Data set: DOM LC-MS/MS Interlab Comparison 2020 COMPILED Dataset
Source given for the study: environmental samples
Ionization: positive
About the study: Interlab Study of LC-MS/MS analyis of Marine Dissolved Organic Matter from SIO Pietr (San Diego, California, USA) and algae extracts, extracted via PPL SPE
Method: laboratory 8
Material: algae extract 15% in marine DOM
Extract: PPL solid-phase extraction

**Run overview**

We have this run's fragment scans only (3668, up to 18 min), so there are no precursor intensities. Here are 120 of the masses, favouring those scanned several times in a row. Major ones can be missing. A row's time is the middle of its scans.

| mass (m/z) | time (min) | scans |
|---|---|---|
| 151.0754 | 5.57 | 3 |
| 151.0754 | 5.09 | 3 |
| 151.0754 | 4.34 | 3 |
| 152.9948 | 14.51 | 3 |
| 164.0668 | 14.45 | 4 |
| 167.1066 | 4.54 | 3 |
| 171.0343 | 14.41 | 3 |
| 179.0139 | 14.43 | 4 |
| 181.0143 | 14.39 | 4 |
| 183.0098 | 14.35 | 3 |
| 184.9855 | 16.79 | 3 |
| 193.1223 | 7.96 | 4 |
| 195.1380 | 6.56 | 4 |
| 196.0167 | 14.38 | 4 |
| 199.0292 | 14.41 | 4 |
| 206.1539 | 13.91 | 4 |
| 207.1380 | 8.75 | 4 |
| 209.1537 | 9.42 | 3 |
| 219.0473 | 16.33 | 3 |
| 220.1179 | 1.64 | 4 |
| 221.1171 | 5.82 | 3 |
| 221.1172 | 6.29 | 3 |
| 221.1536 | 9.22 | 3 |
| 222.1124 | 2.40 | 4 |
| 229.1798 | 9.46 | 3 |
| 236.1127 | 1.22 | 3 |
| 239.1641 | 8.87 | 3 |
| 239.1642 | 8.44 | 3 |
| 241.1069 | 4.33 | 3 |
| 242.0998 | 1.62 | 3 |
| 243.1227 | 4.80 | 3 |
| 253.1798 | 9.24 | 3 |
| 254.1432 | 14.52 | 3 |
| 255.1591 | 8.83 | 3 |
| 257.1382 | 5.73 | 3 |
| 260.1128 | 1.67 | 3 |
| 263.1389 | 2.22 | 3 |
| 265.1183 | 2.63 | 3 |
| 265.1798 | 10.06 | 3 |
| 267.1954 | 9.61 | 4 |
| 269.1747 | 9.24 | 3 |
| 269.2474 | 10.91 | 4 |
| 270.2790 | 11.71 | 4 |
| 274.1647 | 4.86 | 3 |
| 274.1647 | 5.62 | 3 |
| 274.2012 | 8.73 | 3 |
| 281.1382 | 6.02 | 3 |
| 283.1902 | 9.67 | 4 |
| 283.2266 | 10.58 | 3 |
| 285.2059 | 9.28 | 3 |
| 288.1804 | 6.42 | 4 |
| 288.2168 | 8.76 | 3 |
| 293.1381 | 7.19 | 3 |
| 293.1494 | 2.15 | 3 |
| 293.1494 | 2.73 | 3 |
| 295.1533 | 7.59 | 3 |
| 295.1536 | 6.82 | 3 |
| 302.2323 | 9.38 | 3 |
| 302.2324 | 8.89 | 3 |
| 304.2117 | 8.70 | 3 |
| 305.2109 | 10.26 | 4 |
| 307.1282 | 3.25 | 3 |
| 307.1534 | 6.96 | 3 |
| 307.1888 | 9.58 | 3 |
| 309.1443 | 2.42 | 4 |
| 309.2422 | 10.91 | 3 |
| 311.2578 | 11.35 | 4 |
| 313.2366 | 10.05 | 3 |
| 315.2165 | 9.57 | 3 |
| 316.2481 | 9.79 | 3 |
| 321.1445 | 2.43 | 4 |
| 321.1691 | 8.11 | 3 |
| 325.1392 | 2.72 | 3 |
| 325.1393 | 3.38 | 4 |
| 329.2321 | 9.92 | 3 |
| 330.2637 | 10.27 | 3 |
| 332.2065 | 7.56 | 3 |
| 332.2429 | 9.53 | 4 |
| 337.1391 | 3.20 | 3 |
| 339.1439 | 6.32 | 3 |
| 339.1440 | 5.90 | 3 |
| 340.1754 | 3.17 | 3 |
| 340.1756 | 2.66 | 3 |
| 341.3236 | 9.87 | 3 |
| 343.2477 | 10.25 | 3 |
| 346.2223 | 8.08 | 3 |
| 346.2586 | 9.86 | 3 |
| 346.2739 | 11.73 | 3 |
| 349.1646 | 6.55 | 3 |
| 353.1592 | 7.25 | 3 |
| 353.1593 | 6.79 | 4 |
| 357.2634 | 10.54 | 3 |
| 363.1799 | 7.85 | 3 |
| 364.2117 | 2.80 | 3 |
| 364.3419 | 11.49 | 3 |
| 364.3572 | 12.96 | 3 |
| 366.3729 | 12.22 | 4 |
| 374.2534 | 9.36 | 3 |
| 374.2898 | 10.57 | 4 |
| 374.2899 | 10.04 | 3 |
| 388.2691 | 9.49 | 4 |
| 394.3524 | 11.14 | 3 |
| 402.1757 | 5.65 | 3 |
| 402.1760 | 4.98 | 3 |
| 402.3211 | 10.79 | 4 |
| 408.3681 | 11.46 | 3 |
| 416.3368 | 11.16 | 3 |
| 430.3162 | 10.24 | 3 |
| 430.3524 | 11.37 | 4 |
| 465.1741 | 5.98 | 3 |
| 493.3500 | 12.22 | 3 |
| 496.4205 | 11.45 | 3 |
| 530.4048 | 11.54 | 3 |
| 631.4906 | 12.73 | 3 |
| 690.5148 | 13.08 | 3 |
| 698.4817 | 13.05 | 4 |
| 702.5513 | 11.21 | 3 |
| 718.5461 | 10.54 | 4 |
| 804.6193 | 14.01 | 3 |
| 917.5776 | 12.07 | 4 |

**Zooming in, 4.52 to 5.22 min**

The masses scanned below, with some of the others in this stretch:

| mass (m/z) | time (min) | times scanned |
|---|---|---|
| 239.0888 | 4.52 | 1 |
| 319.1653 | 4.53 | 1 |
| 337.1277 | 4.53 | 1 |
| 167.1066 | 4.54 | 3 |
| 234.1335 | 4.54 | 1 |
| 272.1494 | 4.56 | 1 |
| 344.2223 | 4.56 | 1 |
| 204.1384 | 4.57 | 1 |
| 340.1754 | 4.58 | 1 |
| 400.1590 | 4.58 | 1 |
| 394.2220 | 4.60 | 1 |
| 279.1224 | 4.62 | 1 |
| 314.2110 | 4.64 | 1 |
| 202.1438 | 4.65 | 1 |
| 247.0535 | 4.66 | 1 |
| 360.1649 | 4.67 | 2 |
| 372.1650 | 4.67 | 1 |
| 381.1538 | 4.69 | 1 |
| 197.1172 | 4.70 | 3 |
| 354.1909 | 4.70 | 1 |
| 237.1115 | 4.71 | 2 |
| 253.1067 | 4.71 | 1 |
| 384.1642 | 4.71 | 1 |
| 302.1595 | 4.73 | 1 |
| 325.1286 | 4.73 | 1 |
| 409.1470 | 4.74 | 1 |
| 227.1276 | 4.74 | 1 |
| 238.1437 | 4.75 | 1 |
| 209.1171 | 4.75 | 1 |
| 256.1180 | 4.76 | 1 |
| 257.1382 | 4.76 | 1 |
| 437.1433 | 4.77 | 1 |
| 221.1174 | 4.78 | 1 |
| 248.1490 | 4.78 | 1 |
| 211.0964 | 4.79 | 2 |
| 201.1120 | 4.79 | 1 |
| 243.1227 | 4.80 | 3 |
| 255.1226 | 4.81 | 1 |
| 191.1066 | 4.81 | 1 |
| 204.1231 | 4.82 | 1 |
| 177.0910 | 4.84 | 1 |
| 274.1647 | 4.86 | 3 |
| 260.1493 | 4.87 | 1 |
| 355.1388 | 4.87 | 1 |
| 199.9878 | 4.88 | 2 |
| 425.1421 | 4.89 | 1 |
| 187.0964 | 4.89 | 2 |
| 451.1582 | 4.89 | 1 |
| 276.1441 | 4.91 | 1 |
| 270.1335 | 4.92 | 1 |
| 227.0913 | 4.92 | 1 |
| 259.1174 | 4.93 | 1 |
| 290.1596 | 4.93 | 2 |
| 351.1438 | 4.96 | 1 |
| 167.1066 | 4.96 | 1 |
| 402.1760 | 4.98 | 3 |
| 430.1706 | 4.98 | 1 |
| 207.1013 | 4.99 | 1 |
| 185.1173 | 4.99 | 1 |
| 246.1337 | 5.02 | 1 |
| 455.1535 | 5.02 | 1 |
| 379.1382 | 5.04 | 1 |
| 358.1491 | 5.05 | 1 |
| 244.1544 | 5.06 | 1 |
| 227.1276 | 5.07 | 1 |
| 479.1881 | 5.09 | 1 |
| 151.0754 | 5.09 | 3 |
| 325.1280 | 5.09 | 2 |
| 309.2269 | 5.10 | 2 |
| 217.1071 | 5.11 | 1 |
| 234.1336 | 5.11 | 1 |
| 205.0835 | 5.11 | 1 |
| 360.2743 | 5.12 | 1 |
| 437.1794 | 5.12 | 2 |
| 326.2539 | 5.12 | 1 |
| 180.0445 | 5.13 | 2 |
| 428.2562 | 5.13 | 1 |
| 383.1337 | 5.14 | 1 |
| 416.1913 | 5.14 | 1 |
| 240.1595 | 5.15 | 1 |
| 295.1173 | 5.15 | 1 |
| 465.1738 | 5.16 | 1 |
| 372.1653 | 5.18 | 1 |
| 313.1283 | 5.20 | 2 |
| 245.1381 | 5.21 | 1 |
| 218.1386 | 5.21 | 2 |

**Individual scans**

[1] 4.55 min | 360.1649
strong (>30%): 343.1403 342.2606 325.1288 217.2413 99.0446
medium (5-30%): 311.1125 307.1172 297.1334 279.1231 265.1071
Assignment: Likely formula C16H22O8 ([M+NH4]+, ion C16H26NO8+). Confidence 0.96.
Peaks: 343.1403 = C16H23O8+ (NH3 lost); 325.1288 = C16H21O7+ (H2O + NH3 lost); 311.1125 = C15H19O7+; 297.1334 = C15H21O6+ (CH5NO2 lost); 279.1231 = C15H19O5+; 265.1071 = C14H17O5+; 99.0446 = C5H7O2+

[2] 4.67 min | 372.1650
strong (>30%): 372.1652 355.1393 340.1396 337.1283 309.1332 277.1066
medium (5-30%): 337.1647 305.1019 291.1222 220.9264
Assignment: The ion is C17H26NO8+. Confidence 1.00.
Peaks: 372.1652 = C17H26NO8+ precursor; 355.1393 = C17H23O8+ (NH3 lost); 340.1396 = C16H22NO7+ (CH4O lost); 337.1283 = C17H21O7+ (H2O + NH3 lost); 309.1332 = C16H21O6+ (CH5NO2 lost); 305.1019 = C16H17O6+

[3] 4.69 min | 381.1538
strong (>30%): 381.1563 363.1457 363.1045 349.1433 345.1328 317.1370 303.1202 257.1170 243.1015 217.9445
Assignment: Likely formula C19H24O8 ([M+H]+, ion C19H25O8+). Confidence 0.94.
Peaks: 381.1563 = C19H25O8+ precursor; 363.1457 = C19H23O7+ (H2O lost); 257.1170 = C16H17O3+; 243.1015 = C15H15O3+

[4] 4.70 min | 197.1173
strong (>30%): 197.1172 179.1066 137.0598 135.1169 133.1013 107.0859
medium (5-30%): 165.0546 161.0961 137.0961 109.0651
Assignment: The ion is C11H17O3+. Confidence 1.00.
Peaks: 197.1172 = C11H17O3+ precursor; 179.1066 = C11H15O2+ (H2O lost); 161.0961 = C11H13O+ (2 H2O lost); 137.0961 = C9H13O+ (C2H4O2 lost); 137.0598 = C8H9O2+ (C3H8O lost); 135.1169 = C10H15+ (CH2O3 lost); 133.1013 = C10H13+ (CH2O2 + H2O lost); 109.0651 = C7H9O+ (C4H8O2 lost); 107.0859 = C8H11+ (C3H6O3 lost)

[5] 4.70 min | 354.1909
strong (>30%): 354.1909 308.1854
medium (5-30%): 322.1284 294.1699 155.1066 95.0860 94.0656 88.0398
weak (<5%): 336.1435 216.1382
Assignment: Likely formula C18H27NO6 ([M+H]+, ion C18H28NO6+). Confidence 0.91. Class: Carboxylic acids and derivatives.
Peaks: 354.1909 = C18H28NO6+ precursor; 308.1854 = C17H26NO4+ (CH2O2 lost); 294.1699 = C16H24NO4+ (C2H4O2 lost); 216.1382 = C14H18NO+; 155.1066 = C9H15O2+; 95.0860 = C7H11+; 94.0656 = C6H8N+; 88.0398 = C3H6NO2+

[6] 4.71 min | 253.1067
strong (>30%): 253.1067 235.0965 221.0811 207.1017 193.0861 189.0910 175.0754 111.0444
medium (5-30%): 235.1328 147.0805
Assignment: The ion is C13H17O5+. Confidence 1.00.
Peaks: 253.1067 = C13H17O5+ precursor; 235.0965 = C13H15O4+ (H2O lost); 221.0811 = C12H13O4+ (CH4O lost); 207.1017 = C12H15O3+ (CH2O2 lost); 193.0861 = C11H13O3+ (C2H4O2 lost); 189.0910 = C12H13O2+ (CH2O2 + H2O lost); 175.0754 = C11H11O2+ (C2H6O3 lost); 147.0805 = C10H11O+; 111.0444 = C6H7O2+

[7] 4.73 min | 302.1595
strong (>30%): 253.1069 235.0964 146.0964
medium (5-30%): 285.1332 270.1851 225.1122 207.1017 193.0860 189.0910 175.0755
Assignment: The ion is C14H24NO6+. Confidence 1.00.
Peaks: 285.1332 = C14H21O6+ (NH3 lost); 253.1069 = C13H17O5+; 235.0964 = C13H15O4+; 225.1122 = C12H17O4+ (C2H7NO2 lost); 207.1017 = C12H15O3+; 193.0860 = C11H13O3+; 189.0910 = C12H13O2+; 175.0755 = C11H11O2+

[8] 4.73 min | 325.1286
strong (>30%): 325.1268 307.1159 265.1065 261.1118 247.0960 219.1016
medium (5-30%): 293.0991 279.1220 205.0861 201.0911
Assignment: No confident formula. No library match.

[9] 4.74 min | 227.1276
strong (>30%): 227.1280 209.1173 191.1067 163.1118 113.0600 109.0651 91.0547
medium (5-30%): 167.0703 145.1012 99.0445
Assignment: Likely formula C12H18O4 ([M+H]+, ion C12H19O4+). Confidence 0.94.
Peaks: 227.1280 = C12H19O4+ precursor; 209.1173 = C12H17O3+ (H2O lost); 191.1067 = C12H15O2+ (2 H2O lost); 167.0703 = C9H11O3+ (C3H8O lost); 163.1118 = C11H15O+ (CH2O2 + H2O lost); 145.1012 = C11H13+; 113.0600 = C6H9O2+; 109.0651 = C7H9O+; 99.0445 = C5H7O2+; 91.0547 = C7H7+

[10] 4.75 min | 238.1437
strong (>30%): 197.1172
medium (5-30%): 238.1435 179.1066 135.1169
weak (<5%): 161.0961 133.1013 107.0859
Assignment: The ion is C13H20NO3+. Confidence 0.91.
Peaks: 238.1435 = C13H20NO3+ precursor; 197.1172 = C11H17O3+ (C2H3N lost); 179.1066 = C11H15O2+ (C2H5NO lost); 161.0961 = C11H13O+ (C2H7NO2 lost); 135.1169 = C10H15+; 107.0859 = C8H11+

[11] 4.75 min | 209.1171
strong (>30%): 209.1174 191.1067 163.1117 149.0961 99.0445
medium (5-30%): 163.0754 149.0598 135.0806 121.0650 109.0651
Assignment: The ion is C12H17O3+. Confidence 1.00.
Peaks: 209.1174 = C12H17O3+ precursor; 191.1067 = C12H15O2+ (H2O lost); 163.1117 = C11H15O+ (CH2O2 lost); 163.0754 = C10H11O2+ (C2H6O lost); 149.0961 = C10H13O+ (C2H4O2 lost); 149.0598 = C9H9O2+ (C3H8O lost); 135.0806 = C9H11O+ (C3H6O2 lost); 121.0650 = C8H9O+ (C4H8O2 lost); 109.0651 = C7H9O+; 99.0445 = C5H7O2+

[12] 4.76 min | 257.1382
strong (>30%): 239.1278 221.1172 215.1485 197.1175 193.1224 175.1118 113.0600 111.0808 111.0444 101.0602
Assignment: The ion is C13H21O5+. Confidence 0.99.
Peaks: 239.1278 = C13H19O4+ (H2O lost); 221.1172 = C13H17O3+ (2 H2O lost); 197.1175 = C11H17O3+ (C2H4O2 lost); 193.1224 = C12H17O2+ (CH2O2 + H2O lost); 175.1118 = C12H15O+; 113.0600 = C6H9O2+; 111.0808 = C7H11O+; 111.0444 = C6H7O2+; 101.0602 = C5H9O2+

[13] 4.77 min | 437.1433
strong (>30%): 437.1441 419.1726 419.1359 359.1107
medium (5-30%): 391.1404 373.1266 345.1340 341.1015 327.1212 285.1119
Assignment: Ion formula probably C21H25O10+. Confidence 0.53.
Peaks: 437.1441 = C21H25O10+ precursor; 419.1359 = C21H23O9+ (H2O lost); 391.1404 = C20H23O8+ (CH2O2 lost); 345.1340 = C19H21O6+ (C2H4O4 lost); 285.1119 = C17H17O4+

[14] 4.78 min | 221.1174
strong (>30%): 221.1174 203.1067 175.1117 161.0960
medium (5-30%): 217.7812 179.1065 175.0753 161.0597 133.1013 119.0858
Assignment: The ion is C13H17O3+. Confidence 1.00.
Peaks: 221.1174 = C13H17O3+ precursor; 203.1067 = C13H15O2+ (H2O lost); 179.1065 = C11H15O2+ (C2H2O lost); 175.1117 = C12H15O+ (CH2O2 lost); 175.0753 = C11H11O2+ (C2H6O lost); 161.0960 = C11H13O+ (C2H4O2 lost); 161.0597 = C10H9O2+ (C3H8O lost); 133.1013 = C10H13+ (C3H4O3 lost); 119.0858 = C9H11+

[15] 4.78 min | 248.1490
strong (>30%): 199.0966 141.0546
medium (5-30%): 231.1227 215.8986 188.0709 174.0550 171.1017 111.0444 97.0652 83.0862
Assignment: Likely formula C11H18O5 ([M+NH4]+, ion C11H22NO5+). Confidence 0.98.
Peaks: 231.1227 = C11H19O5+ (NH3 lost); 199.0966 = C10H15O4+; 171.1017 = C9H15O3+ (C2H7NO2 lost); 111.0444 = C6H7O2+; 97.0652 = C6H9O+; 83.0862 = C6H11+

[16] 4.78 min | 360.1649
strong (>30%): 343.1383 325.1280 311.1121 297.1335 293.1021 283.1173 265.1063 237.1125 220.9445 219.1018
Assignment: The ion is C16H26NO8+. Confidence 1.00.
Peaks: 325.1280 = C16H21O7+ (H2O + NH3 lost); 297.1335 = C15H21O6+ (CH5NO2 lost); 293.1021 = C15H17O6+; 283.1173 = C14H19O6+ (C2H7NO2 lost); 237.1125 = C13H17O4+; 219.1018 = C13H15O3+

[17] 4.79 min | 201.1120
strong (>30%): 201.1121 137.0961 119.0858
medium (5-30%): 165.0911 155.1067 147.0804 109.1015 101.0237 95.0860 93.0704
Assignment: The ion is C10H17O4+. Confidence 1.00.
Peaks: 201.1121 = C10H17O4+ precursor; 165.0911 = C10H13O2+ (2 H2O lost); 155.1067 = C9H15O2+ (CH2O2 lost); 147.0804 = C10H11O+ (3 H2O lost); 137.0961 = C9H13O+ (CH2O2 + H2O lost); 119.0858 = C9H11+; 109.1015 = C8H13+ (C2H4O4 lost); 101.0237 = C4H5O3+; 95.0860 = C7H11+; 93.0704 = C7H9+

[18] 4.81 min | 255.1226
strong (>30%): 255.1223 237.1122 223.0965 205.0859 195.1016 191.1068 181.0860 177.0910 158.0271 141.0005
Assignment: Likely formula C13H18O5 ([M+H]+, ion C13H19O5+). Confidence 0.85.
Peaks: 255.1223 = C13H19O5+ precursor; 237.1122 = C13H17O4+ (H2O lost); 223.0965 = C12H15O4+ (CH4O lost); 205.0859 = C12H13O3+; 195.1016 = C11H15O3+ (C2H4O2 lost); 191.1068 = C12H15O2+ (CH2O2 + H2O lost); 181.0860 = C10H13O3+ (C3H6O2 lost); 177.0910 = C11H13O2+ (C2H6O3 lost)

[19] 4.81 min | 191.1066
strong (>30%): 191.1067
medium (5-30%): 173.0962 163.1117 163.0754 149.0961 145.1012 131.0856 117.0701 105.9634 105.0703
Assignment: The ion is C12H15O2+. Confidence 1.00.
Peaks: 191.1067 = C12H15O2+ precursor; 173.0962 = C12H13O+ (H2O lost); 163.1117 = C11H15O+ (CO lost); 163.0754 = C10H11O2+ (C2H4 lost); 149.0961 = C10H13O+ (C2H2O lost); 145.1012 = C11H13+ (CH2O2 lost); 131.0856 = C10H11+ (C2H4O2 lost); 117.0701 = C9H9+ (C3H6O2 lost); 105.0703 = C8H9+ (C4H6O2 lost)

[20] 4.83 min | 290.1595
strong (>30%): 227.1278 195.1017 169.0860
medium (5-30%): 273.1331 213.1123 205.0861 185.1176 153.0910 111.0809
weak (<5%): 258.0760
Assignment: The ion is C13H24NO6+. Confidence 1.00.
Peaks: 273.1331 = C13H21O6+ (NH3 lost); 227.1278 = C12H19O4+ (CH5NO2 lost); 213.1123 = C11H17O4+ (C2H7NO2 lost); 205.0861 = C12H13O3+; 195.1017 = C11H15O3+; 185.1176 = C10H17O3+; 169.0860 = C9H13O3+; 153.0910 = C9H13O2+; 111.0809 = C7H11O+

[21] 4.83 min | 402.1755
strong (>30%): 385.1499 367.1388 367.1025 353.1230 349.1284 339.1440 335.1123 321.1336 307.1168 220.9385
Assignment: Likely formula C18H24O9 ([M+NH4]+, ion C18H28NO9+). Confidence 0.93.
Peaks: 385.1499 = C18H25O9+ (NH3 lost); 367.1388 = C18H23O8+ (H2O + NH3 lost); 353.1230 = C17H21O8+; 349.1284 = C18H21O7+ (2 H2O + NH3 lost); 339.1440 = C17H23O7+ (CH5NO2 lost); 335.1123 = C17H19O7+; 321.1336 = C17H21O6+

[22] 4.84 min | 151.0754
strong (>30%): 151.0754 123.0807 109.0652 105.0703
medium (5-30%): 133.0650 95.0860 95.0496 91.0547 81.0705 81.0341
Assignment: The ion is C9H11O2+. Confidence 1.00.
Peaks: 151.0754 = C9H11O2+ precursor; 133.0650 = C9H9O+ (H2O lost); 123.0807 = C8H11O+ (CO lost); 109.0652 = C7H9O+ (C2H2O lost); 105.0703 = C8H9+ (CH2O2 lost); 95.0860 = C7H11+ (C2O2 lost); 95.0496 = C6H7O+ (C3H4O lost); 91.0547 = C7H7+ (C2H4O2 lost); 81.0705 = C6H9+ (C3H2O2 lost); 81.0341 = C5H5O+ (C4H6O lost)

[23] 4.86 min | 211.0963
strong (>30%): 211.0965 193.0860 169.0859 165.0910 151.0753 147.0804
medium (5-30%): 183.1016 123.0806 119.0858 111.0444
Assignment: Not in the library, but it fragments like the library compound (CC(C(=O)O)=C1CCC2(C)CCC(=O)C(C)C2C1=O) offset by -54.0470 = -C4H6. Formula C11H14O4, [M+H]+. The link is tentative.
Peaks: 211.0965 = C11H15O4+ precursor; 193.0860 = C11H13O3+ (H2O lost); 183.1016 = C10H15O3+ (CO lost); 165.0910 = C10H13O2+ (CH2O2 lost); 151.0753 = C9H11O2+ (C2H4O2 lost); 147.0804 = C10H11O+ (CH2O2 + H2O lost); 123.0806 = C8H11O+ (C3H4O3 lost); 119.0858 = C9H11+ (C2H4O4 lost)

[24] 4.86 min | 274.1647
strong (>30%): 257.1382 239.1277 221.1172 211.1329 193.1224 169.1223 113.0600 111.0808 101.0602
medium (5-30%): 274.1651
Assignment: The ion is C13H24NO5+. Confidence 1.00.
Peaks: 274.1651 = C13H24NO5+ precursor; 257.1382 = C13H21O5+ (NH3 lost); 239.1277 = C13H19O4+ (H2O + NH3 lost); 221.1172 = C13H17O3+ (2 H2O + NH3 lost); 211.1329 = C12H19O3+ (CH5NO2 lost); 193.1224 = C12H17O2+; 169.1223 = C10H17O2+; 113.0600 = C6H9O2+; 111.0808 = C7H11O+; 101.0602 = C5H9O2+

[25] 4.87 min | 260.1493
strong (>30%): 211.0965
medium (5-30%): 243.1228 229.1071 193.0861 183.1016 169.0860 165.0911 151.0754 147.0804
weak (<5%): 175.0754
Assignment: The ion is C12H22NO5+. Confidence 1.00.
Peaks: 243.1228 = C12H19O5+ (NH3 lost); 229.1071 = C11H17O5+ (CH5N lost); 211.0965 = C11H15O4+; 193.0861 = C11H13O3+; 183.1016 = C10H15O3+ (C2H7NO2 lost); 175.0754 = C11H11O2+; 169.0860 = C9H13O3+ (C3H9NO2 lost); 165.0911 = C10H13O2+; 151.0754 = C9H11O2+; 147.0804 = C10H11O+

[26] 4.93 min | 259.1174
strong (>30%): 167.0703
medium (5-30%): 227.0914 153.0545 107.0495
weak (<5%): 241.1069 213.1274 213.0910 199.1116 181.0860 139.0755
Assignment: Likely formula C12H18O6 ([M+H]+, ion C12H19O6+). Confidence 0.96.
Peaks: 227.0914 = C11H15O5+ (CH4O lost); 167.0703 = C9H11O3+ (C3H8O3 lost); 153.0545 = C8H9O3+; 107.0495 = C7H7O+

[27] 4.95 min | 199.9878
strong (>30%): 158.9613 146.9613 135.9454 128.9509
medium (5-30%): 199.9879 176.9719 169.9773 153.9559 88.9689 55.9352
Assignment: Likely inorganic or metal-containing ion. Confidence 0.80.

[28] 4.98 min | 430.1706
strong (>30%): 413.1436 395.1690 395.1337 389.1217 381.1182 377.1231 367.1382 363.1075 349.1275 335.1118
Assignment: Likely formula C19H24O10 ([M+NH4]+, ion C19H28NO10+). Confidence 0.94.
Peaks: 395.1337 = C19H23O9+ (H2O + NH3 lost); 381.1182 = C18H21O9+; 377.1231 = C19H21O8+ (2 H2O + NH3 lost); 363.1075 = C18H19O8+

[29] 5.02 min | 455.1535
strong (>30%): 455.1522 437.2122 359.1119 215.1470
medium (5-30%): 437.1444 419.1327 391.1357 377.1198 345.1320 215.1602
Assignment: Mass differences fit H2O to 437.1444, 2 H2O to 419.1327. No confident formula. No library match.

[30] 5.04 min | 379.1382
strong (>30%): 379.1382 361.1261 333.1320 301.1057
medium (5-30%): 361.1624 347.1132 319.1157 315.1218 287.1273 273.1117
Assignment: Likely formula C19H22O8 ([M+H]+, ion C19H23O8+). Confidence 0.73.
Peaks: 379.1382 = C19H23O8+ precursor; 347.1132 = C18H19O7+ (CH4O lost)

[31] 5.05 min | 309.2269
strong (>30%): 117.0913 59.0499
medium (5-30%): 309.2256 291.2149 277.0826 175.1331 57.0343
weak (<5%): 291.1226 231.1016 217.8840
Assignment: Likely formula C15H32O6 ([M+H]+, ion C15H33O6+). Confidence 0.92. Class: Organooxygen compounds. This scan alone may not settle the call.
Peaks: 309.2256 = C15H33O6+ precursor; 175.1331 = C9H19O3+; 117.0913 = C6H13O2+; 59.0499 = C3H7O+; 57.0343 = C3H5O+

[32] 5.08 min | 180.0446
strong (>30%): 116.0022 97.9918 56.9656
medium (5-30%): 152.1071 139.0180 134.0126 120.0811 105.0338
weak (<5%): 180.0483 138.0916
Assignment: Reads as calcium adduct ion (CaC6H10N3O+). Confidence 0.77.

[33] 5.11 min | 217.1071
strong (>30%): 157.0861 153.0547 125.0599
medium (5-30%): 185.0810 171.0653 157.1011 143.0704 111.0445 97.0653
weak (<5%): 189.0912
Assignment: Likely formula C10H16O5 ([M+H]+, ion C10H17O5+). Confidence 0.98.
Peaks: 185.0810 = C9H13O4+ (CH4O lost); 171.0653 = C8H11O4+ (C2H6O lost); 157.0861 = C8H13O3+ (C2H4O2 lost); 153.0547 = C8H9O3+; 143.0704 = C7H11O3+ (C3H6O2 lost); 125.0599 = C7H9O2+ (C3H8O3 lost); 111.0445 = C6H7O2+; 97.0653 = C6H9O+
Chance of each structure for C10H16O5 [M+H]+: 6% dimethyl 4-oxooctanedioate, COC(=O)CCCC(=O)CCC(=O)OC; 4% dimethyl 3-acetylhexanedioate, COC(=O)CCC(CC(=O)OC)C(C)=O; 90% something else

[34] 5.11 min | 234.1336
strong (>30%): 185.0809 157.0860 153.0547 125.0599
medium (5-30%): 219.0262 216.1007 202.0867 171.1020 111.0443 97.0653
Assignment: Appears at about the same time as scan 33, and the two masses fit one molecule, C10H16O5, as [M+H]+ there and [M+NH4]+ here. That would make the ion C10H20NO5+.
Peaks: 185.0809 = C9H13O4+; 171.1020 = C9H15O3+ (CH5NO2 lost); 157.0860 = C8H13O3+ (C2H7NO2 lost); 153.0547 = C8H9O3+; 125.0599 = C7H9O2+; 111.0443 = C6H7O2+; 97.0653 = C6H9O+
Chance of each structure for C10H16O5 [M+NH4]+: 7% dimethyl 3-acetylhexanedioate, COC(=O)CCC(CC(=O)OC)C(C)=O; 4% dimethyl 4-oxooctanedioate, COC(=O)CCCC(=O)CCC(=O)OC; 89% something else

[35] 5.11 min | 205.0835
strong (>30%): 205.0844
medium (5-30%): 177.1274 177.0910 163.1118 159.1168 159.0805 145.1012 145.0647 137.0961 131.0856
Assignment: Ion formula probably C10H14NaO3+.

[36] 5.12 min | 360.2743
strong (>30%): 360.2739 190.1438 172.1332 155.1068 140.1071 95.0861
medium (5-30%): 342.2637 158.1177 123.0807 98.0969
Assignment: Likely formula C19H37NO5 ([M+H]+, ion C19H38NO5+). Confidence 0.98.
Peaks: 360.2739 = C19H38NO5+ precursor; 342.2637 = C19H36NO4+ (H2O lost); 190.1438 = C9H20NO3+; 172.1332 = C9H18NO2+; 158.1177 = C8H16NO2+; 155.1068 = C9H15O2+; 140.1071 = C8H14NO+; 123.0807 = C8H11O+; 98.0969 = C6H12N+; 95.0861 = C7H11+

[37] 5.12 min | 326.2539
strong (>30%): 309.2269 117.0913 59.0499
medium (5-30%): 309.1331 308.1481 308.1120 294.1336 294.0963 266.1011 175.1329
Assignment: Comes out with scan 31, and together they fit one molecule, C15H32O6, as [M+H]+ there and [M+NH4]+ here. Likely PPG (5), CC(O)COC(C)COC(C)COC(C)COC(C)CO or a close isomer (C15H32O6, [M+NH4]+). Confidence 0.79. Class: Organooxygen compounds.
Peaks: 309.2269 = C15H33O6+ (NH3 lost); 175.1329 = C9H19O3+; 117.0913 = C6H13O2+; 59.0499 = C3H7O+
Chance of each structure for C15H32O6 [M+NH4]+: 28% PPG (5), CC(O)COC(C)COC(C)COC(C)COC(C)CO; 9% OCCCOCCCOCCCOCCCOCCCO; 63% something else

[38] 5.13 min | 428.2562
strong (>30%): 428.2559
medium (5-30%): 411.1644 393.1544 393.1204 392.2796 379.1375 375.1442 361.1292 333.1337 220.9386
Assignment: Mass differences fit HCl to 392.2796. No confident formula. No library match.

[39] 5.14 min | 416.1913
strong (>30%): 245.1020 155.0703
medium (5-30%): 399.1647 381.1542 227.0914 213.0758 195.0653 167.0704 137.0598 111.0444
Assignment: Likely formula C19H26O9 ([M+NH4]+, ion C19H30NO9+). Confidence 0.99.
Peaks: 399.1647 = C19H27O9+ (NH3 lost); 381.1542 = C19H25O8+ (H2O + NH3 lost); 245.1020 = C11H17O6+; 227.0914 = C11H15O5+; 213.0758 = C10H13O5+; 195.0653 = C10H11O4+; 167.0704 = C9H11O3+; 155.0703 = C8H11O3+; 137.0598 = C8H9O2+; 111.0444 = C6H7O2+

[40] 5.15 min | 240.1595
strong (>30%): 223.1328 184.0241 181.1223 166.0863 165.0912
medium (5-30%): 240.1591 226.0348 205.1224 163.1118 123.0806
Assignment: The ion is C13H22NO3+. Confidence 1.00.
Peaks: 240.1591 = C13H22NO3+ precursor; 223.1328 = C13H19O3+ (NH3 lost); 205.1224 = C13H17O2+ (H2O + NH3 lost); 181.1223 = C11H17O2+ (C2H5NO lost); 166.0863 = C9H12NO2+ (C4H10O lost); 165.0912 = C10H13O2+ (C3H9NO lost); 163.1118 = C11H15O+ (C2H7NO2 lost); 123.0806 = C8H11O+

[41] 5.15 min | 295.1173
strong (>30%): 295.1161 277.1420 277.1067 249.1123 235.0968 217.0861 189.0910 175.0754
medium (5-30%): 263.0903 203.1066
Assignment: Mass differences fit H2O to 277.1067, CH2O2 to 249.1123, C2H4O2 to 235.0968. No confident formula. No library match.

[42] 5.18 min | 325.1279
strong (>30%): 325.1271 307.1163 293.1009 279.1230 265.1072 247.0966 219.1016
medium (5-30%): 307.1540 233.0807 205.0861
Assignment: The ion is C16H21O7+. Confidence 1.00.
Peaks: 325.1271 = C16H21O7+ precursor; 279.1230 = C15H19O5+ (CH2O2 lost); 265.1072 = C14H17O5+ (C2H4O2 lost); 247.0966 = C14H15O4+ (C2H6O3 lost); 233.0807 = C13H13O4+ (C3H8O3 lost); 219.1016 = C13H15O3+; 205.0861 = C12H13O3+

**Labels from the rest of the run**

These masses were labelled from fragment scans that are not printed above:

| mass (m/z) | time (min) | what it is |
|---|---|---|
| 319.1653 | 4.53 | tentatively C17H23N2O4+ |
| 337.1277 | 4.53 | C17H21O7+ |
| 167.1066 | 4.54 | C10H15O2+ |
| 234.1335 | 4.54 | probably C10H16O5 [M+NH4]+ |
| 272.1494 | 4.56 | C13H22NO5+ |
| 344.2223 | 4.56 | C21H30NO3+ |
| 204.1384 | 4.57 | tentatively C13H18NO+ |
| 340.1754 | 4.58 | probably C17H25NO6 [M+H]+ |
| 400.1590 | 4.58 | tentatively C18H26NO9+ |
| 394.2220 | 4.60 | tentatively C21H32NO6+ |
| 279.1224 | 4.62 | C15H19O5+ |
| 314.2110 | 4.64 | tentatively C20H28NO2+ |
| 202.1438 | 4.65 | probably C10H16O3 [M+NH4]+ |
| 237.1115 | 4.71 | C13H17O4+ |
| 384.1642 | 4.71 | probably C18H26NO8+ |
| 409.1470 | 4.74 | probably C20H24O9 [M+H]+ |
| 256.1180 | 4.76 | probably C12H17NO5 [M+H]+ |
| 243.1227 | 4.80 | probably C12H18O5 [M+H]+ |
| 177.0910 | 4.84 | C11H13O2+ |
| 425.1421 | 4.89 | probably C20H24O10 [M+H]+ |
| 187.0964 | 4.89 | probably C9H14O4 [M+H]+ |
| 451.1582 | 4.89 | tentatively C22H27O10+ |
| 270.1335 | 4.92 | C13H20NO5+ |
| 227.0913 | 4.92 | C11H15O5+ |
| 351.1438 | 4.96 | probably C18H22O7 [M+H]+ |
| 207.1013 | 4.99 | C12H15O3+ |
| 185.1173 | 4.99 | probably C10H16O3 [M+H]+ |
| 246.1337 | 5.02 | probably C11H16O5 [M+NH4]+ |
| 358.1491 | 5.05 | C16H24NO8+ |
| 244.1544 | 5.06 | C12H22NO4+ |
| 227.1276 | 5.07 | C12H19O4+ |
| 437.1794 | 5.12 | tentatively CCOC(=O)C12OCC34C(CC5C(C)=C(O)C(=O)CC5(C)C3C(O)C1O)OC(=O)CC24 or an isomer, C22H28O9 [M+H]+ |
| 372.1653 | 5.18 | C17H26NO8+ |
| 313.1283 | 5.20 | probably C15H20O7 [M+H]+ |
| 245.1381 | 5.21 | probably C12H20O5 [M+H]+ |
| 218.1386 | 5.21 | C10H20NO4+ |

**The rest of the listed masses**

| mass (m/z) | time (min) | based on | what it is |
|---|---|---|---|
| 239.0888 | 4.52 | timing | probably [M+Na]+ of the molecule that gives 234.1335 (C10H16O5) |
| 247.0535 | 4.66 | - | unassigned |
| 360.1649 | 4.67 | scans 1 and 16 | probably C16H22O8 [M+NH4]+ |
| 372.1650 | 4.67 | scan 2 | C17H26NO8+ |
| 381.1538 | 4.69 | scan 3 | probably C19H24O8 [M+H]+ |
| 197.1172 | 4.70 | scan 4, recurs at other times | C11H17O3+ (perhaps background, or a peak's tail) |
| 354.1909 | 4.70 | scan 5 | probably C18H27NO6 [M+H]+ |
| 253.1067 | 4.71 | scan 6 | C13H17O5+ |
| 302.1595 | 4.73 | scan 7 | C14H24NO6+ |
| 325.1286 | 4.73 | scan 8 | unassigned |
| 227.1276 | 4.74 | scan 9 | probably C12H18O4 [M+H]+ |
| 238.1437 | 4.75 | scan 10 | C13H20NO3+ |
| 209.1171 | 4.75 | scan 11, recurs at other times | C12H17O3+ (perhaps background, or a peak's tail) |
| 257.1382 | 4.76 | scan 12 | C13H21O5+ |
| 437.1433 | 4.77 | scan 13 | tentatively C21H25O10+ |
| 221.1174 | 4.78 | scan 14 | C13H17O3+ |
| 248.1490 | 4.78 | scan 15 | probably C11H18O5 [M+NH4]+ |
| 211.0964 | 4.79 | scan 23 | probably C11H14O4 [M+H]+ |
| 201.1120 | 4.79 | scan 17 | C10H17O4+ |
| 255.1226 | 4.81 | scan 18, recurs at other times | probably C13H18O5 [M+H]+ (perhaps background, or a peak's tail) |
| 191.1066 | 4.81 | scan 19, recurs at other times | C12H15O2+ (perhaps background, or a peak's tail) |
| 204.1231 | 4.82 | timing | probably [M+NH4]+ of the molecule that gives 187.0964 (C9H14O4) |
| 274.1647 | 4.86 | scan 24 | C13H24NO5+ |
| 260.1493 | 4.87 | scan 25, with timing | probably [M+NH4]+ of the molecule that gives 243.1227 (C12H18O5) |
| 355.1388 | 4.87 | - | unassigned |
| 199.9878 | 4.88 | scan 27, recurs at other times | probably an inorganic or metal-containing ion (perhaps background, or a peak's tail) |
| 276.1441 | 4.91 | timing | probably [M+NH4]+ of the molecule that gives 259.1174 (C12H18O6) |
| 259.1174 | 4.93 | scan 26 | probably C12H18O6 [M+H]+ |
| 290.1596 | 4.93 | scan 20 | C13H24NO6+ |
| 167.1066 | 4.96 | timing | probably [M+H-H2O]+ of the molecule that gives 185.1173 (C10H16O3) |
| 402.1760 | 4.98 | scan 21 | probably C18H24O9 [M+NH4]+ |
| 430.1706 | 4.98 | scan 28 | probably C19H24O10 [M+NH4]+ |
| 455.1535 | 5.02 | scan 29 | unassigned |
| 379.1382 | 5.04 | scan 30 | probably C19H22O8 [M+H]+ |
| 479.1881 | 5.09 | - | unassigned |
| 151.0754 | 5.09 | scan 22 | C9H11O2+ |
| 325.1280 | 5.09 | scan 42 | C16H21O7+ |
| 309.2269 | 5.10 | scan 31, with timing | probably [M+H]+ of the molecule that gives 326.2539 (likely PPG (5) or an isomer), usually a lab contaminant |
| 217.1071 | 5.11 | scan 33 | probably C10H16O5 [M+H]+ |
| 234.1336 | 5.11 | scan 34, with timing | probably [M+NH4]+ of the molecule that gives 217.1071 (C10H16O5) |
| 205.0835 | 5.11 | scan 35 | tentatively C10H14NaO3+ |
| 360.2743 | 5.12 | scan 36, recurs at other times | probably C19H37NO5 [M+H]+ (perhaps background, or a peak's tail) |
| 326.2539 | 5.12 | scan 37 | likely PPG (5) or an isomer, C15H32O6 [M+NH4]+, usually a lab contaminant |
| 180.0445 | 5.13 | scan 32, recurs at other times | probably a calcium adduct ion (perhaps background, or a peak's tail) |
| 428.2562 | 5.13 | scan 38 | unassigned |
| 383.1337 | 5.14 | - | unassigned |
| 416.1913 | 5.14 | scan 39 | probably C19H26O9 [M+NH4]+ |
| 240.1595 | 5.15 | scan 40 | C13H22NO3+ |
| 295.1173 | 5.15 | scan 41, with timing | probably [M+H-H2O]+ of the molecule that gives 313.1283 (C15H20O7) |
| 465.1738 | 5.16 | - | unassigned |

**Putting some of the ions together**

- At 4.54 min, 2 masses probably come from one molecule, C10H16O5: 234.1335 [M+NH4]+ and 239.0888 [M+Na]+.
- At 4.80 min, 2 masses probably come from one molecule, C12H18O5: 243.1227 [M+H]+ and 260.1493 [M+NH4]+.
- At 4.89 min, 2 masses probably come from one molecule, C9H14O4: 187.0964 [M+H]+ and 204.1231 [M+NH4]+.
- At 4.93 min, 2 masses probably come from one molecule, C12H18O6: 259.1174 [M+H]+ and 276.1441 [M+NH4]+.
- At 4.99 min, 2 masses probably come from one molecule, C10H16O3: 185.1173 [M+H]+ and 167.1066 [M+H-H2O]+.
- At 5.11 min, 2 masses probably come from one molecule, C10H16O5: 217.1071 [M+H]+ and 234.1336 [M+NH4]+.
- At 5.12 min, 2 masses probably come from one molecule, likely PPG (5) or an isomer (C15H32O6), usually a lab contaminant: 326.2539 [M+NH4]+ and 309.2269 [M+H]+.
- At 5.20 min, 2 masses probably come from one molecule, C15H20O7: 313.1283 [M+H]+ and 295.1173 [M+H-H2O]+.